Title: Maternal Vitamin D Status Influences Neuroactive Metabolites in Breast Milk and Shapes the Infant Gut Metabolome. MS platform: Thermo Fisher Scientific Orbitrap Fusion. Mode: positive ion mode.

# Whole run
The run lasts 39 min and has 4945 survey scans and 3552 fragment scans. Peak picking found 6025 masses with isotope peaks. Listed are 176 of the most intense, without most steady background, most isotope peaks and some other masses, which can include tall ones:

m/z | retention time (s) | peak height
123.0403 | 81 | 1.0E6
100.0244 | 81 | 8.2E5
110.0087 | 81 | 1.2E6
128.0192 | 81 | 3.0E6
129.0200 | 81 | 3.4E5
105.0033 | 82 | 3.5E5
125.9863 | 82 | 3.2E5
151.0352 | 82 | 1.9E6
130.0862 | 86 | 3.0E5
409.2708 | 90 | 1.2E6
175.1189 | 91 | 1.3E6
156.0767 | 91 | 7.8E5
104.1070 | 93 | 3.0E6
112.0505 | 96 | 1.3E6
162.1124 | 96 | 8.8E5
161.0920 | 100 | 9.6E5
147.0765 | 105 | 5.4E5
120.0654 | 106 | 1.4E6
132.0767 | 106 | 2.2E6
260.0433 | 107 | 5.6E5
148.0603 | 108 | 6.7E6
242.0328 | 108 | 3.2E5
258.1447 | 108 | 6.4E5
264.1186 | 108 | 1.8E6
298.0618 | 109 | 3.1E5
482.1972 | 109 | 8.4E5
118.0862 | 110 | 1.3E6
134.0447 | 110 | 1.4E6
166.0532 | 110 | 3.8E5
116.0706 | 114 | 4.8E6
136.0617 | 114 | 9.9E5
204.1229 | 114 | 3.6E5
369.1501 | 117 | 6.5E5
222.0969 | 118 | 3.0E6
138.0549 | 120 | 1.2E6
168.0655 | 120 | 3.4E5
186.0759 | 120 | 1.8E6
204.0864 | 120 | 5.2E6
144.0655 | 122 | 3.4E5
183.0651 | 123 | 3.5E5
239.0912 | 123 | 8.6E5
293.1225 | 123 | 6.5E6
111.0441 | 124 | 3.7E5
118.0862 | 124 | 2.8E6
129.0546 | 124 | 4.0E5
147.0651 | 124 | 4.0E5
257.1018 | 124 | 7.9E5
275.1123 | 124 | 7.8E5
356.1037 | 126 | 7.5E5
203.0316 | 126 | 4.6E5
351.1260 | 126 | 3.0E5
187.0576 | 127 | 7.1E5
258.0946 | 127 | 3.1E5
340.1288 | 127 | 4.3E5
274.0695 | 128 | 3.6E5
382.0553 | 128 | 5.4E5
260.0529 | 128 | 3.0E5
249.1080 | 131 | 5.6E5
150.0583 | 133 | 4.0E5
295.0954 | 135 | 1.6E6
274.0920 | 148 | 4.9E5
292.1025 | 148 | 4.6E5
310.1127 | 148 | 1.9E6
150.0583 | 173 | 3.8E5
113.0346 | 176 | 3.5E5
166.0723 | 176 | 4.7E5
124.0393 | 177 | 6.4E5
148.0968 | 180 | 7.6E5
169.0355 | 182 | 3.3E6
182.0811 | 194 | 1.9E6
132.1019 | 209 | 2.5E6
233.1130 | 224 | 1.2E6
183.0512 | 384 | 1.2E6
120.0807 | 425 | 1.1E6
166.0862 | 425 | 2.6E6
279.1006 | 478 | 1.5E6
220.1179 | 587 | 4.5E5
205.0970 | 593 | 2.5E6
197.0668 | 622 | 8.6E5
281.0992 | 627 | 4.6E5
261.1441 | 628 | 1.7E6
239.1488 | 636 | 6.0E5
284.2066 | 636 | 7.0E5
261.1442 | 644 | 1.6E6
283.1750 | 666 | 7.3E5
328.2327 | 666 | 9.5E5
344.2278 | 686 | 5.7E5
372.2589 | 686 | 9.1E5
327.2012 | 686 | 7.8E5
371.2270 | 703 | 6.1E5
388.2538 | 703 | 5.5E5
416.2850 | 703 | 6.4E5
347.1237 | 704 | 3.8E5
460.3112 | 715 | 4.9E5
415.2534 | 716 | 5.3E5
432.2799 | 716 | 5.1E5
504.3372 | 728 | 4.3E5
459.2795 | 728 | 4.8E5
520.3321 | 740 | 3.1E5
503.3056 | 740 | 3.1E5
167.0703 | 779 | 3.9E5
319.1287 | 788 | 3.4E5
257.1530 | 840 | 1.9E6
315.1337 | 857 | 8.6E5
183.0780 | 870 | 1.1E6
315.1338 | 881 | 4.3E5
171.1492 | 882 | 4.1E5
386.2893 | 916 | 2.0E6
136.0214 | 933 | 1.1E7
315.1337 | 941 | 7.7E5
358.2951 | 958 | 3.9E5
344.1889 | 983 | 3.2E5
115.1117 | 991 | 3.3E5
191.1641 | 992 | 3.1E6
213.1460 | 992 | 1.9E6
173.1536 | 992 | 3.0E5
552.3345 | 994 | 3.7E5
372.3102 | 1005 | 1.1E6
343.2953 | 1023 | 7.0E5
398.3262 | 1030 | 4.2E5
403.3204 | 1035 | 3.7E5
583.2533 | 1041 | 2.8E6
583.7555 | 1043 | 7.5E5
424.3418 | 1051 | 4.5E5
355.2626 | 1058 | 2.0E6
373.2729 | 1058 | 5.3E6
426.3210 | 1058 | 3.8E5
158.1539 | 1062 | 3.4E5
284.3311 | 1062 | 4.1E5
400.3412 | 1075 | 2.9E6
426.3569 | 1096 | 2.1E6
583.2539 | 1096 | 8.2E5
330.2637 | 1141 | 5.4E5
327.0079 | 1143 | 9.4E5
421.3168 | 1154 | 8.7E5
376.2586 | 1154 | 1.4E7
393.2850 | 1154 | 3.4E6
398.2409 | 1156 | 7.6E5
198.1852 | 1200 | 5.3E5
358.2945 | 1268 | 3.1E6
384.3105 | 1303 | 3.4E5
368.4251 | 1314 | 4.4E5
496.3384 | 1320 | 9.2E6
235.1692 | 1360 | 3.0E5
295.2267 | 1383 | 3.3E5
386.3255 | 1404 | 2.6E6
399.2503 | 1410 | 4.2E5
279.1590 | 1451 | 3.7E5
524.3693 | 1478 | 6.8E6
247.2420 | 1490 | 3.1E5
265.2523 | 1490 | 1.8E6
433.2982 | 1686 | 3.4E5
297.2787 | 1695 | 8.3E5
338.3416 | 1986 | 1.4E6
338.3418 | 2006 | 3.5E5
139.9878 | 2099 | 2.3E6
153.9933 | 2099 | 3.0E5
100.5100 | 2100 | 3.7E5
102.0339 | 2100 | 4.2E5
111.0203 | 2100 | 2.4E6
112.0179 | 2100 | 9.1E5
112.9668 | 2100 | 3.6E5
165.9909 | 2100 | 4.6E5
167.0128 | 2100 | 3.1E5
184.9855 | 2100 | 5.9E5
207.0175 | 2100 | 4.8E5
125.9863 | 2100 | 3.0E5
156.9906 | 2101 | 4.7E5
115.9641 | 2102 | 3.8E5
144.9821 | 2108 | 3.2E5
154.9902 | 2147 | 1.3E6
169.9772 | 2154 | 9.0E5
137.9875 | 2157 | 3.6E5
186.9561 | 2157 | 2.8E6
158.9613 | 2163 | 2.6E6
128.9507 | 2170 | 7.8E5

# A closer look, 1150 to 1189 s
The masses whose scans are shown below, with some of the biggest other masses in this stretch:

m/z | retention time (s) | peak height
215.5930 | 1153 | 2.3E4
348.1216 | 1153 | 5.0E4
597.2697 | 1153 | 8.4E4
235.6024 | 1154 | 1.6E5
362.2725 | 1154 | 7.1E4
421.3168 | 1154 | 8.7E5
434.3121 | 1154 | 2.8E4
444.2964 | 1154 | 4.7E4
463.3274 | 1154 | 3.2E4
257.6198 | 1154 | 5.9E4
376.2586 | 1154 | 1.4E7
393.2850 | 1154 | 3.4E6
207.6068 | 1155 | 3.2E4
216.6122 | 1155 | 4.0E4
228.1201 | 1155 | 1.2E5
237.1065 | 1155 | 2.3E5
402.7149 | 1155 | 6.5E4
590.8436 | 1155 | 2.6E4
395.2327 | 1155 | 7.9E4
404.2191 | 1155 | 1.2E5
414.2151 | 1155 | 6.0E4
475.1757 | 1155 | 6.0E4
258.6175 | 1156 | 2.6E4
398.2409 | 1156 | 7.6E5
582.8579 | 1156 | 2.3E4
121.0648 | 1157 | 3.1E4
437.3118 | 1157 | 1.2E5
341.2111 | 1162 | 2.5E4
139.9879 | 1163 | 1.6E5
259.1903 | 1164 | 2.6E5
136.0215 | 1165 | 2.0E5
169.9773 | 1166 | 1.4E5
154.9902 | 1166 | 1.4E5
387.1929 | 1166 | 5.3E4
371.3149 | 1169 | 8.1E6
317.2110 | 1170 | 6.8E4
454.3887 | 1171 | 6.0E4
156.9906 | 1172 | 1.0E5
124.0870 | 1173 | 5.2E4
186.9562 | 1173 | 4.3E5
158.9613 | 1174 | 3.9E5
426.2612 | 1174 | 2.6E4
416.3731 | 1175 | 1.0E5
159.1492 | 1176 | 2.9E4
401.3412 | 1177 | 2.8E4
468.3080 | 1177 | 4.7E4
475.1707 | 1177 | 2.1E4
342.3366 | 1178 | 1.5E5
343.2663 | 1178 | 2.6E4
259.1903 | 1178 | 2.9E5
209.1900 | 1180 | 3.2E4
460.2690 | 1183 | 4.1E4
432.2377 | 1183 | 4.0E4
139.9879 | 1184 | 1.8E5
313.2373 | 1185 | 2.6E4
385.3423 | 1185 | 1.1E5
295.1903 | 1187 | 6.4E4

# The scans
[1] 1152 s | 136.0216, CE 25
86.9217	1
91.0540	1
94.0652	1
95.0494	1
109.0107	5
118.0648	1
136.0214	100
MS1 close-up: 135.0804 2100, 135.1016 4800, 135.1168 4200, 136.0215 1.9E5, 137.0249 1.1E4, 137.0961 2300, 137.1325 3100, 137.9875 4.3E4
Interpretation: The ion is C7H6NS+. Estimated probability 0.97. Class: Benzothiazoles.
Peak assignments:
- m/z 109.0107 C6H5S+ loss of HCN
- m/z 136.0214 C7H6NS+ precursor

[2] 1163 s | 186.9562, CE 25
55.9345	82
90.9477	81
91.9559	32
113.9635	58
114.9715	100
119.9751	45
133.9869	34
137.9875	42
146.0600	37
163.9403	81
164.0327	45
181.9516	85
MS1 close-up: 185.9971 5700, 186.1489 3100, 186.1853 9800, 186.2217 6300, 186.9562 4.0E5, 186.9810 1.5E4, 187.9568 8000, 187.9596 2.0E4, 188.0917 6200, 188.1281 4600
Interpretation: Reads as inorganic or metal-containing ion. Estimated probability 0.80.

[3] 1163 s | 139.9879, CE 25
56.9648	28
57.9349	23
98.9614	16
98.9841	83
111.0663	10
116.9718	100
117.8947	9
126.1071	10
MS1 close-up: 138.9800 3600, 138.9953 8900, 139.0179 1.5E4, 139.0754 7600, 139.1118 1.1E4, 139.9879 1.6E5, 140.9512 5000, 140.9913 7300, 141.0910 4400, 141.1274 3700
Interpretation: Reads as inorganic or metal-containing ion. Estimated probability 0.80.

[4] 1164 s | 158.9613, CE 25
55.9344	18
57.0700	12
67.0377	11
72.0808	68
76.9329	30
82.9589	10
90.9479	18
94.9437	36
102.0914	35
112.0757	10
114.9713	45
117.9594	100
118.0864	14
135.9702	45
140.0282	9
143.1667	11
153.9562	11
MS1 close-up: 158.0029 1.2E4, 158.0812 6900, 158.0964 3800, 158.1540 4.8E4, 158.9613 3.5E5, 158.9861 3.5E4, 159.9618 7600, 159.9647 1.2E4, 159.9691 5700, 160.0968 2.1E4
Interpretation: Reads as salt cluster ion. Estimated probability 0.80.

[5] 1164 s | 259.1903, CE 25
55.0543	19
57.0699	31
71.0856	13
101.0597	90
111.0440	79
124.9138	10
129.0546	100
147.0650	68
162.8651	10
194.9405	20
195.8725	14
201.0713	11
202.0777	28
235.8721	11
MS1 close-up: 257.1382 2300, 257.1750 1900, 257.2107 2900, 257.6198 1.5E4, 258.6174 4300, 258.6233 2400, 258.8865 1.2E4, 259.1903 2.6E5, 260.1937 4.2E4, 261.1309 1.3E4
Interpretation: Likely Mono(2-ethylhexyl) adipate, CCCCC(CC)COC(=O)CCCCC(=O)O or a close isomer (C14H26O4, [M+H]+). Estimated probability 0.81. Class: Fatty Acyls.
Peak assignments:
- m/z 55.0543 C4H7+
- m/z 57.0699 C4H9+
- m/z 71.0856 C5H11+
- m/z 101.0597 C5H9O2+
- m/z 111.0440 C6H7O2+
- m/z 129.0546 C6H9O3+
- m/z 147.0650 C6H11O4+
Structure candidates for C14H26O4 [M+H]+, most likely first:
- Mono(2-ethylhexyl) adipate, CCCCC(CC)COC(=O)CCCCC(=O)O: 0.20
- Diisobutyl adipate, CC(C)COC(=O)CCCCC(=O)OCC(C)C: 0.04
- something else: 0.76

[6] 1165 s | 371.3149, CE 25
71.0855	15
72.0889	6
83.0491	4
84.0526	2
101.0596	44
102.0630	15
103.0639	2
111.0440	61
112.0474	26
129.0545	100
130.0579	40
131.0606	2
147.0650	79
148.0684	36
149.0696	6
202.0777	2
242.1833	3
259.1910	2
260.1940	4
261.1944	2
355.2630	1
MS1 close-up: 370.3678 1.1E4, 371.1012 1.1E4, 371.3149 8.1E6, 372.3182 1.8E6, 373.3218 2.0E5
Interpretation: Tentatively Di(2-ethylhexyl) adipate, CCCCC(CC)COC(=O)CCCCC(=O)OCC(CC)CCCC (C22H42O4, [M+H]+). Estimated probability 0.69. Class: Fatty Acyls.
Peak assignments:
- m/z 71.0855 C5H11+
- m/z 101.0596 C5H9O2+
- m/z 111.0440 C6H7O2+
- m/z 129.0545 C6H9O3+
- m/z 147.0650 C6H11O4+
Structure candidates for C22H42O4 [M+H]+, most likely first:
- Di(2-ethylhexyl) adipate, CCCCC(CC)COC(=O)CCCCC(=O)OCC(CC)CCCC: 0.69
- something else: 0.31

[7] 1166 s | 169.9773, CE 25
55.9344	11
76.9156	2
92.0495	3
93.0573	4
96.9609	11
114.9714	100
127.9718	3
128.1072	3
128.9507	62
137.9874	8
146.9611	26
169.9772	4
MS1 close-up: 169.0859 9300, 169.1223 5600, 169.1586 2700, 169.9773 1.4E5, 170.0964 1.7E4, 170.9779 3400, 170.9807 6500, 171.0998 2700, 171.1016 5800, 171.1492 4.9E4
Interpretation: Reads as inorganic or metal-containing ion. Estimated probability 0.80.

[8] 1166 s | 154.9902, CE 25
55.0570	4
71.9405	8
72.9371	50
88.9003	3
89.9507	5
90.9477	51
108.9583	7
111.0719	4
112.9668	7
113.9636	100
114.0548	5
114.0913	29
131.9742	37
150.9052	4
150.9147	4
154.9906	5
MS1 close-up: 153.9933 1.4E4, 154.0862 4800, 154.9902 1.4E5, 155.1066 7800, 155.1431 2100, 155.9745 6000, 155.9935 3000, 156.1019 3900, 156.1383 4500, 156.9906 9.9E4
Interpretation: Reads as inorganic or metal-containing ion. Estimated probability 0.80.

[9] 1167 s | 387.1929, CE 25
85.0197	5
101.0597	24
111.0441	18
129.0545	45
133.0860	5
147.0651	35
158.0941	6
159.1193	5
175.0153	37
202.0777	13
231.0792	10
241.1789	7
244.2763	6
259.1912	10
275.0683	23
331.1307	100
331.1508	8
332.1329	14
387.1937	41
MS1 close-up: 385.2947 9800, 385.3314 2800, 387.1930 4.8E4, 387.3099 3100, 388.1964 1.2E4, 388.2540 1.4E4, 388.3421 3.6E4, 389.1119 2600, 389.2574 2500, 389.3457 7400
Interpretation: Ranked ion formulas (unconfirmed): C19H32O6P+ 0.77. The first would be C19H31O6P as [M+H]+. If C19H32O6P+: fragment formulas: 331.1307 C15H24O6P+, 275.0683 C11H16O6P+, 241.1789 C14H25O3+, 175.0153 C6H8O4P+, 133.0860 C6H13O3+, 129.0545 C6H9O3+, 111.0441 C6H7O2+, 101.0597 C5H9O2+. Mass differences fit C4H8 to 331.1307.

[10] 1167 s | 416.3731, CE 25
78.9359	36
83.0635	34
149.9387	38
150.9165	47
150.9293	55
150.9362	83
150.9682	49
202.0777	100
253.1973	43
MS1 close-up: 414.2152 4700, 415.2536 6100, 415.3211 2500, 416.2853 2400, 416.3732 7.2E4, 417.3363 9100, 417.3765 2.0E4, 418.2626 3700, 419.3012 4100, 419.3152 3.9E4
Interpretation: Best ion formula, uncertain: C24H50NO4+. Much of the strong signal is not assigned to this ion.

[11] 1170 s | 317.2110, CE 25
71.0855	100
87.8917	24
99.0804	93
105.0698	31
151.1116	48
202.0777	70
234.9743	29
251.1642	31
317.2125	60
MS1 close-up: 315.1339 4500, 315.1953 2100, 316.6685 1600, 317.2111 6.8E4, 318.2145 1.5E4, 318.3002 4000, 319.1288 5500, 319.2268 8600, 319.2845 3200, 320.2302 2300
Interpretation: Best ion formula, uncertain: C20H29O3+. Estimated probability 0.88.
Peak assignments:
- m/z 71.0855 C5H11+
- m/z 99.0804 C6H11O+
- m/z 105.0698 C8H9+
- m/z 151.1116 C10H15O+
- m/z 251.1642 C15H23O3+ loss of C5H6
- m/z 317.2125 C20H29O3+ precursor

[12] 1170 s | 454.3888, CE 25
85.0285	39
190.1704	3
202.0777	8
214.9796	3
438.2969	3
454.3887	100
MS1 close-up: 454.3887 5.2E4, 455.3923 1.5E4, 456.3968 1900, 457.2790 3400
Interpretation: Ranked ion formulas (unconfirmed): C27H52NO4+ 0.66. Small ions: 85.0285 C4H5O2+.

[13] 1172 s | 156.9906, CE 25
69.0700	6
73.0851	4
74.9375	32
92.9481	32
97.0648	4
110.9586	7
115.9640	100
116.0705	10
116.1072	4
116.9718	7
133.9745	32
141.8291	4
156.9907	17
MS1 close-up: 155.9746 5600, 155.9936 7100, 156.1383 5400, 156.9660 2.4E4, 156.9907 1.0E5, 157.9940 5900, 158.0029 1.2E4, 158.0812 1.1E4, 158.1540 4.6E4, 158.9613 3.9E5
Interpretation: Reads as inorganic or metal-containing ion. Estimated probability 0.80.

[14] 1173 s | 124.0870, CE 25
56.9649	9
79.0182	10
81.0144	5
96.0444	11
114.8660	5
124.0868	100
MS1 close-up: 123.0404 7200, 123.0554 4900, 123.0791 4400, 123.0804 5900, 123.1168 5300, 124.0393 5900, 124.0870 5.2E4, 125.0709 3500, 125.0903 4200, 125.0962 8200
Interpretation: Best ion formula, uncertain: C6H10N3+. The call may need more than this one scan.

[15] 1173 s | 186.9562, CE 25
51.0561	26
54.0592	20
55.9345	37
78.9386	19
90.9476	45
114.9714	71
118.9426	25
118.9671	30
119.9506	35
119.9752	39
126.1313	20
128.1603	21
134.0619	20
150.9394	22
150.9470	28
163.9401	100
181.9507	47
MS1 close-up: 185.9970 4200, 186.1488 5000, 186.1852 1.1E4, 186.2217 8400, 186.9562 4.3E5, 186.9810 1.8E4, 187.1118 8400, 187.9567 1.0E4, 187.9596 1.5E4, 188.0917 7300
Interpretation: Reads as inorganic or metal-containing ion. Estimated probability 0.65.

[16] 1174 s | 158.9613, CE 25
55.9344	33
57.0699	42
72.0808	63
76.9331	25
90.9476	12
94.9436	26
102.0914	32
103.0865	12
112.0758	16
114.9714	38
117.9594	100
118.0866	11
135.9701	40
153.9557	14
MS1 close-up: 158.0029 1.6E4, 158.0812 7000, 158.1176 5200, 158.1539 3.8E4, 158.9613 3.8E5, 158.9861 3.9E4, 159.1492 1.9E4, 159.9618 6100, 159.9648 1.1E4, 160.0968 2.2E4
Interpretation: Reads as salt cluster ion. Estimated probability 0.80.

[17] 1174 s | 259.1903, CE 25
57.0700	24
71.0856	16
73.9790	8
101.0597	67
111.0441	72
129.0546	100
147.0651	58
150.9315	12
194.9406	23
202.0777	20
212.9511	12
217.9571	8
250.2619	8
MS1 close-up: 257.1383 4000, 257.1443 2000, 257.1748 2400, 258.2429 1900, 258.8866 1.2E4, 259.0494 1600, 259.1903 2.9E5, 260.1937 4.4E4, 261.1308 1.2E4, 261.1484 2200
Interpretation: Likely Mono(2-ethylhexyl) adipate, CCCCC(CC)COC(=O)CCCCC(=O)O or a close isomer (C14H26O4, [M+H]+). Estimated probability 0.80. Class: Fatty Acyls.
Peak assignments:
- m/z 57.0700 C4H9+
- m/z 71.0856 C5H11+
- m/z 101.0597 C5H9O2+
- m/z 111.0441 C6H7O2+
- m/z 129.0546 C6H9O3+
- m/z 147.0651 C6H11O4+
Structure candidates for C14H26O4 [M+H]+, most likely first:
- Mono(2-ethylhexyl) adipate, CCCCC(CC)COC(=O)CCCCC(=O)O: 0.20
- Diisobutyl adipate, CC(C)COC(=O)CCCCC(=O)OCC(C)C: 0.04
- something else: 0.76

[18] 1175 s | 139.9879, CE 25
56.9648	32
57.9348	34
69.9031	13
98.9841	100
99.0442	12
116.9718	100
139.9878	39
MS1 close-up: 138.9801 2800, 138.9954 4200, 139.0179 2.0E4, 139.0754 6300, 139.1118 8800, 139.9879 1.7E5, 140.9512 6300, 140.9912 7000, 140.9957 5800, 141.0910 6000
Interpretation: Reads as inorganic or metal-containing ion. Estimated probability 0.80.

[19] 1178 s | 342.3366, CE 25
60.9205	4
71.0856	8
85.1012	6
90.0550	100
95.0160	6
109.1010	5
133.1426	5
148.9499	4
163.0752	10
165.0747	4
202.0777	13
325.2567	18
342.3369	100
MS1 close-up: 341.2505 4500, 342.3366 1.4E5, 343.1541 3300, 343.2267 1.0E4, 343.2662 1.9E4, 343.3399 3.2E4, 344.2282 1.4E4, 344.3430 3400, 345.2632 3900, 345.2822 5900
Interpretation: The ion is C21H44NO2+. Estimated probability 0.93.
Peak assignments:
- m/z 71.0856 C5H11+
- m/z 85.1012 C6H13+
- m/z 90.0550 C3H8NO2+
- m/z 109.1010 C8H13+
- m/z 342.3369 C21H44NO2+ precursor

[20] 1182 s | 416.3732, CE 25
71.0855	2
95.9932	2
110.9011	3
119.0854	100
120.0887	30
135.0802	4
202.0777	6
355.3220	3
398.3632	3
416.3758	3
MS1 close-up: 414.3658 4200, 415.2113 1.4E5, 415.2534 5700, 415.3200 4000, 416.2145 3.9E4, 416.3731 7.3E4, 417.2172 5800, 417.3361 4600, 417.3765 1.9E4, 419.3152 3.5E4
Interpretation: Best ion formula, uncertain: C24H50NO4+. This scan alone may not settle the call. Estimated probability 0.69.
Peak assignments:
- m/z 119.0854 C9H11+
- m/z 135.0802 C9H11O+
- m/z 416.3758 C24H50NO4+ precursor
Structure candidates for C24H46O4 [M+NH4]+, most likely first:
- Dilauroyl peroxide, CCCCCCCCCCCC(=O)OOC(=O)CCCCCCCCCCC: 0.20
- 4-icosoxy-4-oxobutanoic acid, CCCCCCCCCCCCCCCCCCCCOC(=O)CCC(=O)O: 0.09
- something else: 0.71

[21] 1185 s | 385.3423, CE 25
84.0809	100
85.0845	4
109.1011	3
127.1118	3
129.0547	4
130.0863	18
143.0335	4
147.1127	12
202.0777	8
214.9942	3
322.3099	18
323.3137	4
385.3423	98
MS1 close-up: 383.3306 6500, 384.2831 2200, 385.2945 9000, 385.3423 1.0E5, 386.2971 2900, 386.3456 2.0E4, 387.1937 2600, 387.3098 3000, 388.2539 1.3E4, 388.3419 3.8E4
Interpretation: Likely formula C22H44N2O3 ([M+H]+, ion C22H45N2O3+). Estimated probability 0.97. Class: Carboxylic acids and derivatives.
Peak assignments:
- m/z 84.0809 C5H10N+
- m/z 129.0547 C6H9O3+
- m/z 130.0863 C6H12NO2+
- m/z 147.1127 C6H15N2O2+
- m/z 322.3099 C21H40NO+ loss of CH5NO2
- m/z 385.3423 C22H45N2O3+ precursor
Structure candidates for C22H44N2O3 [M+H]+, most likely first:
- 2-amino-6-(hexadecanoylamino)hexanoic acid, CCCCCCCCCCCCCCCC(=O)NCCCCC(N)C(=O)O: 0.18
- Lys-C16:0, CCCCCCCCCCCCCCCC(=O)NC(CCCCN)C(=O)O: 0.12
- something else: 0.70

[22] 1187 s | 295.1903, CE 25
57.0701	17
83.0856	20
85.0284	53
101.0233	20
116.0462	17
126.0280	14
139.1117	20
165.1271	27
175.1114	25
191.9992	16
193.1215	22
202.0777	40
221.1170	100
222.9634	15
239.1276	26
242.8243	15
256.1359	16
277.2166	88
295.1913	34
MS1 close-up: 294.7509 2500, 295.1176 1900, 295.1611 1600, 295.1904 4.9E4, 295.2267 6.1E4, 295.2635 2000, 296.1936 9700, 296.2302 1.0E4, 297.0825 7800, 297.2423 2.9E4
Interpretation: The ion is C17H27O4+. Estimated probability 0.97.
Peak assignments:
- m/z 57.0701 C4H9+
- m/z 83.0856 C6H11+
- m/z 85.0284 C4H5O2+
- m/z 101.0233 C4H5O3+
- m/z 139.1117 C9H15O+
- m/z 165.1271 C11H17O+
- m/z 175.1114 C12H15O+
- m/z 193.1215 C12H17O2+
- m/z 221.1170 C13H17O3+ loss of C4H10O
- m/z 239.1276 C13H19O4+ loss of C4H8
- m/z 295.1913 C17H27O4+ precursor
Structure candidates for C17H26O4 [M+H]+, most likely first:
- 6-Gingerol, CCCCCC(O)CC(=O)CCc1ccc(O)c(OC)c1: 0.11
- something else: 0.89

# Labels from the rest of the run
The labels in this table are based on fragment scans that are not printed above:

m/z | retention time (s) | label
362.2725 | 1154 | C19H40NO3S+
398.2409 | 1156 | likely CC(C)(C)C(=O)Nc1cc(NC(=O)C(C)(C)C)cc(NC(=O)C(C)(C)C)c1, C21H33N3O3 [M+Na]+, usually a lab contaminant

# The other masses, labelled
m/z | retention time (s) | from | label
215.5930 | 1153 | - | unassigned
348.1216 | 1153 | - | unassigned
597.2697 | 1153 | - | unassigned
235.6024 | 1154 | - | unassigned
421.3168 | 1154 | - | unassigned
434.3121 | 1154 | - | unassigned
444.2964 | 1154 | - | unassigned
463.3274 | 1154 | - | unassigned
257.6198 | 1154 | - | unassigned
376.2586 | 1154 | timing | probably [M+H]+ of the molecule that gives 398.2409 (C21H33N3O3), usually a lab contaminant
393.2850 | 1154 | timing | probably [M+NH4]+ of the molecule that gives 398.2409 (C21H33N3O3), usually a lab contaminant
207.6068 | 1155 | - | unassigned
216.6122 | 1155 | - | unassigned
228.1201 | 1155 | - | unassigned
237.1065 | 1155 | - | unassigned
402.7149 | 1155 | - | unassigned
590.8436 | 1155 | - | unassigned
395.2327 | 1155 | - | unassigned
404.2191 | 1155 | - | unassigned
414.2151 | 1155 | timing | probably [M+K]+ of the molecule that gives 398.2409 (C21H33N3O3), usually a lab contaminant
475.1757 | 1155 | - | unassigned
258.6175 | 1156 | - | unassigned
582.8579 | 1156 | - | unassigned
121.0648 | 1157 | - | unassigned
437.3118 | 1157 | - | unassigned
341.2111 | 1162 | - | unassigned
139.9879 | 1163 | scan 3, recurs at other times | probably an inorganic or metal-containing ion (perhaps background, or a peak's tail)
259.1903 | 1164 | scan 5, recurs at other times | likely Mono(2-ethylhexyl) adipate or an isomer, C14H26O4 [M+H]+, usually a lab contaminant (perhaps background, or a peak's tail)
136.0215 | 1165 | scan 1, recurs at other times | C7H6NS+ (perhaps background, or a peak's tail)
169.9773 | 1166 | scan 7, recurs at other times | probably an inorganic or metal-containing ion (perhaps background, or a peak's tail)
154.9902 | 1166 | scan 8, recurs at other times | probably an inorganic or metal-containing ion (perhaps background, or a peak's tail)
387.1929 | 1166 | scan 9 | unassigned
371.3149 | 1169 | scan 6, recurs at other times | tentatively Di(2-ethylhexyl) adipate, C22H42O4 [M+H]+, usually a lab contaminant (perhaps background, or a peak's tail)
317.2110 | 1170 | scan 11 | tentatively C20H29O3+
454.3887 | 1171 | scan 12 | unassigned
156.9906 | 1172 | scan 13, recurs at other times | probably an inorganic or metal-containing ion (perhaps background, or a peak's tail)
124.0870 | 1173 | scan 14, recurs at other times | tentatively C6H10N3+ (perhaps background, or a peak's tail)
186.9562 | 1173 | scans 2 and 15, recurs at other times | probably an inorganic or metal-containing ion (perhaps background, or a peak's tail)
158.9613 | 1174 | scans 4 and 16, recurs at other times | probably a salt cluster ion (perhaps background, or a peak's tail)
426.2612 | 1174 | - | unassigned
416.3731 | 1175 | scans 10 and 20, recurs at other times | tentatively C24H50NO4+ (the spectrum may be mixed) (perhaps background, or a peak's tail)
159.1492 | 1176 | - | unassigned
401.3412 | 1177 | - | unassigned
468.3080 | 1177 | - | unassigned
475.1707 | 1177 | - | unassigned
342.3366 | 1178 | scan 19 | C21H44NO2+
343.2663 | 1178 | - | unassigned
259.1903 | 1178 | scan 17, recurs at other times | likely Mono(2-ethylhexyl) adipate or an isomer, C14H26O4 [M+H]+, usually a lab contaminant (perhaps background, or a peak's tail)
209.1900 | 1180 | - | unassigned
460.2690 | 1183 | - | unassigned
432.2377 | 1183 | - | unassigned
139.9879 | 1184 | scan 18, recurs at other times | probably an inorganic or metal-containing ion (perhaps background, or a peak's tail)
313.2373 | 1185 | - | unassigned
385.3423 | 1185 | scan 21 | probably C22H44N2O3 [M+H]+
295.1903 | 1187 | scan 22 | C17H27O4+

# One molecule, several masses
- At 1156 s, 4 masses probably come from one molecule, likely CC(C)(C)C(=O)Nc1cc(NC(=O)C(C)(C)C)cc(NC(=O)C(C)(C)C)c1 (C21H33N3O3), usually a lab contaminant: 398.2409 [M+Na]+, 376.2586 [M+H]+, 393.2850 [M+NH4]+ and 414.2151 [M+K]+.